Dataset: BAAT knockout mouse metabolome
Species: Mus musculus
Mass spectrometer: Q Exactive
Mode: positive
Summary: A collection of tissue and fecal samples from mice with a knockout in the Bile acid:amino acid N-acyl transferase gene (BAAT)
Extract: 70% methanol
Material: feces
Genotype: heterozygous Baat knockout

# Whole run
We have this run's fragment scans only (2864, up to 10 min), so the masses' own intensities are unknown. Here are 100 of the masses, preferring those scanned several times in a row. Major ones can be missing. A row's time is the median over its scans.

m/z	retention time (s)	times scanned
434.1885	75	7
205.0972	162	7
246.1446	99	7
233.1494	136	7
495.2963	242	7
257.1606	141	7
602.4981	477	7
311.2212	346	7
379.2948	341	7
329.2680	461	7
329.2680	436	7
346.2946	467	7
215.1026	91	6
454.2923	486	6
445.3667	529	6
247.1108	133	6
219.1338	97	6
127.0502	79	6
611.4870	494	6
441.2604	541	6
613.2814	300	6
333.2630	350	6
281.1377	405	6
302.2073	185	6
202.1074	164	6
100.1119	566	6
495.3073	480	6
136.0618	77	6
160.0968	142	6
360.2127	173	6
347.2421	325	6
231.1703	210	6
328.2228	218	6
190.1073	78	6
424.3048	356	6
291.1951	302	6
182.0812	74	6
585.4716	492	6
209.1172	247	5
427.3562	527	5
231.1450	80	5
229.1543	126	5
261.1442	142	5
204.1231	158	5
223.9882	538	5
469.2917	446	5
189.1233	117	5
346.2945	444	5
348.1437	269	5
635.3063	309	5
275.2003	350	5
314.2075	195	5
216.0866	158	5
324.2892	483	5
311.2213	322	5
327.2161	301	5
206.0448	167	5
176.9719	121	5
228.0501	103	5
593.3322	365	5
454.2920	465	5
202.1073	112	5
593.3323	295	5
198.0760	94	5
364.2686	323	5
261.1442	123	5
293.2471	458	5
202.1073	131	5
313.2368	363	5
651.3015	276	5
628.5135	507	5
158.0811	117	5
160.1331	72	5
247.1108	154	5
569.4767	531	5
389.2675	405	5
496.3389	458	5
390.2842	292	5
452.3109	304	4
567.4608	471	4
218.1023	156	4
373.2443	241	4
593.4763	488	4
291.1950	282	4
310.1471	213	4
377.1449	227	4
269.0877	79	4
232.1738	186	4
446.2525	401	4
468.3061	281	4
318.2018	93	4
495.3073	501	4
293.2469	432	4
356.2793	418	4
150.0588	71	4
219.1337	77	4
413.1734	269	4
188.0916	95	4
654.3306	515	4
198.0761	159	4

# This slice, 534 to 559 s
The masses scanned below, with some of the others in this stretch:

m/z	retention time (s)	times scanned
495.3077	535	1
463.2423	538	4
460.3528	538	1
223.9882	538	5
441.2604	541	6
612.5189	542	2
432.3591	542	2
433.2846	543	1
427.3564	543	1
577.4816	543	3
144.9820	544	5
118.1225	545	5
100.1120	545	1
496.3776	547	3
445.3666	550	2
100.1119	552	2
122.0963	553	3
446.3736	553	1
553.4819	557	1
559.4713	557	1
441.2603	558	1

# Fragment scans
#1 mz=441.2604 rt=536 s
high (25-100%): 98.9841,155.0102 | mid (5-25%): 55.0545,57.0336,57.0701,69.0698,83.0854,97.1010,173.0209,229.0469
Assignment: Tentatively the lipid LPG O-14:1 (C20H41O8P, [M+H]+).
Fragment ions: 55.0545 = C4H7+ | 57.0336 = C3H5O+ | 57.0701 = C4H9+ | 69.0698 = C5H9+ | 83.0854 = C6H11+ | 97.1010 = C7H13+ | 98.9841 = H4O4P+ | 155.0102 = C3H8O5P+ | 173.0209 = C3H10O6P+ | 229.0469 = C6H14O7P+

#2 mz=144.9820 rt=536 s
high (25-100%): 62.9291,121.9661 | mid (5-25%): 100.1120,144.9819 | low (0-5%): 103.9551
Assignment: Likely inorganic or metal-containing ion.

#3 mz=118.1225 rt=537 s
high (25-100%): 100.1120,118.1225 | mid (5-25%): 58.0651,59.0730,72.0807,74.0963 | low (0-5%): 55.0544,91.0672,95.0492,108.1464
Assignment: [M+H]+ of C6H15NO, probably N,N-Diethylethanolamine, CCN(CC)CCO. Likely class: Organonitrogen compounds.
Possible structures for C6H15NO [M+H]+ (probability): N,N-Diethylethanolamine, CCN(CC)CCO 0.88 | not listed 0.12
Fragment ions: 55.0544 = C4H7+ | 58.0651 = C3H8N+ | 72.0807 = C4H10N+ | 74.0963 = C4H12N+ | 100.1120 = C6H14N+ | 118.1225 = C6H16NO+ precursor

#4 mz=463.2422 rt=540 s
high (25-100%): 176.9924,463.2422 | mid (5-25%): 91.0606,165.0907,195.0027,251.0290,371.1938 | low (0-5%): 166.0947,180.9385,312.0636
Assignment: Comes out with scan 1, and together they fit one molecule, C20H41O8P, as [M+H]+ there and [M+Na]+ here. Probably LPG O-14:1, C20H41O8P, as [M+Na]+.
Fragment ions: 165.0907 = C10H13O2+ | 176.9924 = C3H7NaO5P+ | 195.0027 = C3H9NaO6P+ | 251.0290 = C6H13NaO7P+ | 463.2422 = C20H41NaO8P+ precursor

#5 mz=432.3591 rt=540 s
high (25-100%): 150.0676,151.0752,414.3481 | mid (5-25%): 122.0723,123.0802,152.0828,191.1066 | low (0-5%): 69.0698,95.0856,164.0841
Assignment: Neutral losses: H2O to 414.3481. By mass alone: 123.0802 C8H11O+. Candidate ion formulas, none certain: C24H51NO3P+ 0.28; C26H46N3O2+ 0.23. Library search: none.

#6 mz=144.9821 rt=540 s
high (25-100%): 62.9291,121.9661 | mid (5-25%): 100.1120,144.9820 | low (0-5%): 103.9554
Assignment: Likely inorganic or metal-containing ion.

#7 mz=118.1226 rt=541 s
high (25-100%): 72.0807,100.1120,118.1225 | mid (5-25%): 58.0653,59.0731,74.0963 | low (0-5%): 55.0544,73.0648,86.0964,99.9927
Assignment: Tentatively N,N-Diethylethanolamine, CCN(CC)CCO (C6H15NO, [M+H]+).
Possible structures for C6H15NO [M+H]+ (probability): N,N-Diethylethanolamine, CCN(CC)CCO 0.60 | not listed 0.40
Fragment ions: 55.0544 = C4H7+ | 58.0653 = C3H8N+ | 72.0807 = C4H10N+ | 74.0963 = C4H12N+ | 86.0964 = C5H12N+ | 100.1120 = C6H14N+ | 118.1225 = C6H16NO+ precursor

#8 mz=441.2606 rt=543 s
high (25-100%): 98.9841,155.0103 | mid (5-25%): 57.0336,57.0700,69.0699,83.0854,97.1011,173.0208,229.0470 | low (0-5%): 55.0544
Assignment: Comes out with scan 4, and the two masses fit one molecule, C20H41O8P, as [M+Na]+ there and [M+H]+ here. Tentatively the lipid LPG O-14:1 (C20H41O8P, [M+H]+).
Fragment ions: 55.0544 = C4H7+ | 57.0336 = C3H5O+ | 57.0700 = C4H9+ | 69.0699 = C5H9+ | 83.0854 = C6H11+ | 97.1011 = C7H13+ | 98.9841 = H4O4P+ | 155.0103 = C3H8O5P+ | 173.0208 = C3H10O6P+ | 229.0470 = C6H14O7P+

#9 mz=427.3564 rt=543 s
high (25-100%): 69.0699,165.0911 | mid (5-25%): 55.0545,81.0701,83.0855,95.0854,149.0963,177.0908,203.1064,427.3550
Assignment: C29H47O2+; most likely C29H46O2 as [M+H]+. No structure assigned.
Possible structures for C29H46O2 [M+H]+ (probability): CC(C)=CCCC(C)=CCCC(C)CCCC1(C)CCc2c(C)c(O)c(C)c(C)c2O1 0.49 | not listed 0.51
Fragment ions: 55.0545 = C4H7+ | 69.0699 = C5H9+ | 81.0701 = C6H9+ | 83.0855 = C6H11+ | 95.0854 = C7H11+ | 149.0963 = C10H13O+ | 165.0911 = C10H13O2+ | 177.0908 = C11H13O2+ | 203.1064 = C13H15O2+ | 427.3550 = C29H47O2+ precursor

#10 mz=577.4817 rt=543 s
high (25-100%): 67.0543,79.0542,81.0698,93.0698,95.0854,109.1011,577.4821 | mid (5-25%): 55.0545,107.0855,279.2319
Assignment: Ion formula C36H65O5+; adduct and structure open. This scan alone may not settle the call.
Fragment ions: 55.0545 = C4H7+ | 67.0543 = C5H7+ | 79.0542 = C6H7+ | 81.0698 = C6H9+ | 93.0698 = C7H9+ | 95.0854 = C7H11+ | 107.0855 = C8H11+ | 109.1011 = C8H13+ | 279.2319 = C18H31O2+ | 577.4821 = C36H65O5+ precursor

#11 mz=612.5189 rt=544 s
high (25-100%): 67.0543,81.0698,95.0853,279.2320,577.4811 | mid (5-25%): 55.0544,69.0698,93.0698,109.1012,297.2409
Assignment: Tentative composition C36H70NO6+.
Fragment ions: 55.0544 = C4H7+ | 67.0543 = C5H7+ | 69.0698 = C5H9+ | 81.0698 = C6H9+ | 93.0698 = C7H9+ | 95.0853 = C7H11+ | 109.1012 = C8H13+ | 279.2320 = C18H31O2+ | 297.2409 = C18H33O3+ | 577.4811 = C36H65O5+

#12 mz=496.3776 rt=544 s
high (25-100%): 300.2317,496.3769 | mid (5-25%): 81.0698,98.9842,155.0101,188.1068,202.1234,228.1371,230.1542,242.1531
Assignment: Tentative composition C32H50NO3+. This scan alone may not settle the call.
Fragment ions: 81.0698 = C6H9+ | 188.1068 = C12H14NO+ | 202.1234 = C13H16NO+ | 228.1371 = C15H18NO+ | 230.1542 = C15H20NO+ | 242.1531 = C16H20NO+ | 300.2317 = C20H30NO+ | 496.3769 = C32H50NO3+ precursor

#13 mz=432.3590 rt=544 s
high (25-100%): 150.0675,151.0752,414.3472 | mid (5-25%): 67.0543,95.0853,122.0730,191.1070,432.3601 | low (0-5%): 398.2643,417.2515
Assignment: Candidate ion formulas, none certain: C26H46N3O2+ 0.58. If right, neutral C26H45N3O2, [M+H]+. If C26H46N3O2+: fragments: 414.3472 C26H44N3O+, 191.1070 C12H15O2+, 151.0752 C9H11O2+, 95.0853 C7H11+, 67.0543 C5H7+. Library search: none.

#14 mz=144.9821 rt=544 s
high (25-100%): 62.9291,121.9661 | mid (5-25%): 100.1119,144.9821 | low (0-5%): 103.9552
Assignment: Likely inorganic or metal-containing ion.

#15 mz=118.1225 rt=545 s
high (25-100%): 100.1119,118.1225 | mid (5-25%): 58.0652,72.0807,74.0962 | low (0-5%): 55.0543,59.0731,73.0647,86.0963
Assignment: [M+H]+ of C6H15NO, probably N,N-Diethylethanolamine, CCN(CC)CCO.
Possible structures for C6H15NO [M+H]+ (probability): N,N-Diethylethanolamine, CCN(CC)CCO 0.89 | not listed 0.11
Fragment ions: 55.0543 = C4H7+ | 58.0652 = C3H8N+ | 72.0807 = C4H10N+ | 73.0647 = C4H9O+ | 74.0962 = C4H12N+ | 86.0963 = C5H12N+ | 100.1119 = C6H14N+ | 118.1225 = C6H16NO+ precursor

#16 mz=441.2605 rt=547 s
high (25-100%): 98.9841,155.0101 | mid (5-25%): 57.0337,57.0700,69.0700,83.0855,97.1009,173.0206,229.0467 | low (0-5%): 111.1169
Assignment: Appears at about the same time as scan 4, and together they fit one molecule, C20H41O8P, as [M+Na]+ there and [M+H]+ here. Tentatively the lipid LPG O-14:1 (C20H41O8P, [M+H]+).
Fragment ions: 57.0337 = C3H5O+ | 57.0700 = C4H9+ | 69.0700 = C5H9+ | 83.0855 = C6H11+ | 97.1009 = C7H13+ | 98.9841 = H4O4P+ | 111.1169 = C8H15+ | 155.0101 = C3H8O5P+ | 173.0206 = C3H10O6P+ | 229.0467 = C6H14O7P+

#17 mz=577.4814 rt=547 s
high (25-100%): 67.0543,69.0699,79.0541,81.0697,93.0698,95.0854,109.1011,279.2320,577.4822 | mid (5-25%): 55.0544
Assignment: Tentative composition C36H65O5+. This scan alone may not settle the call.
Fragment ions: 55.0544 = C4H7+ | 67.0543 = C5H7+ | 69.0699 = C5H9+ | 79.0541 = C6H7+ | 81.0697 = C6H9+ | 93.0698 = C7H9+ | 95.0854 = C7H11+ | 109.1011 = C8H13+ | 279.2320 = C18H31O2+ | 577.4822 = C36H65O5+ precursor

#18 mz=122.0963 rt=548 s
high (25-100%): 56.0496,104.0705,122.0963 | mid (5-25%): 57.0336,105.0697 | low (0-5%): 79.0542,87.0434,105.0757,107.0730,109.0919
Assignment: Ion formula C8H12N+; adduct and structure open.

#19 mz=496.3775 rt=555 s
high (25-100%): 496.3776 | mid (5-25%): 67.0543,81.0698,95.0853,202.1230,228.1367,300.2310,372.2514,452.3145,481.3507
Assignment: Tentative composition C32H50NO3+.
Fragment ions: 67.0543 = C5H7+ | 81.0698 = C6H9+ | 95.0853 = C7H11+ | 202.1230 = C13H16NO+ | 300.2310 = C20H30NO+ | 452.3145 = C29H42NO3+ | 496.3776 = C32H50NO3+ precursor

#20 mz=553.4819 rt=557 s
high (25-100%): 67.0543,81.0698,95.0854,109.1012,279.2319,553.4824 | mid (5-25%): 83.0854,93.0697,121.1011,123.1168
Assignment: Ion formula C34H65O5+; adduct and structure open.
Fragment ions: 67.0543 = C5H7+ | 81.0698 = C6H9+ | 83.0854 = C6H11+ | 93.0697 = C7H9+ | 95.0854 = C7H11+ | 109.1012 = C8H13+ | 121.1011 = C9H13+ | 123.1168 = C9H15+ | 279.2319 = C18H31O2+ | 553.4824 = C34H65O5+ precursor

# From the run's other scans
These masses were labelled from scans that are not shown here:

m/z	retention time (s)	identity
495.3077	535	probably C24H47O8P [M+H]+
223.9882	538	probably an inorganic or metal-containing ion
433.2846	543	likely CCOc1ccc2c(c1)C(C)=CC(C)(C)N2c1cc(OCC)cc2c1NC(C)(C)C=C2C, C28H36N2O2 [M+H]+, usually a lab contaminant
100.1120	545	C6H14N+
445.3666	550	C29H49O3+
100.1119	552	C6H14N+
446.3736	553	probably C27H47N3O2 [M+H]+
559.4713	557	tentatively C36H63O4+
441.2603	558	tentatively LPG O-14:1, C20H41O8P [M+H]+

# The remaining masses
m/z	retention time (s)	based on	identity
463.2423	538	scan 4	likely LPG O-14:1, C20H41O8P [M+Na]+
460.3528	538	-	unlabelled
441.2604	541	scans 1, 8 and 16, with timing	probably [M+H]+ of the molecule that gives 463.2423 (likely LPG O-14:1)
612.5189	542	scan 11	tentatively C36H70NO6+
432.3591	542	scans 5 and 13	unlabelled
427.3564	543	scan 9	probably C29H46O2 [M+H]+
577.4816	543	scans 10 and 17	probably C36H65O5+
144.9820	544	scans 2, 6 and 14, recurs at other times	probably an inorganic or metal-containing ion (perhaps background, or a peak's tail)
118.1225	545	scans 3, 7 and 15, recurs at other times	likely N,N-Diethylethanolamine, C6H15NO [M+H]+, usually a lab contaminant (perhaps background, or a peak's tail)
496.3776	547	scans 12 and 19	tentatively C32H50NO3+
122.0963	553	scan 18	probably C8H12N+
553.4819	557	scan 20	C34H65O5+

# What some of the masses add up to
- At 538 s, 2 masses probably come from one molecule, likely LPG O-14:1 (C20H41O8P): 463.2423 [M+Na]+ and 441.2604 [M+H]+.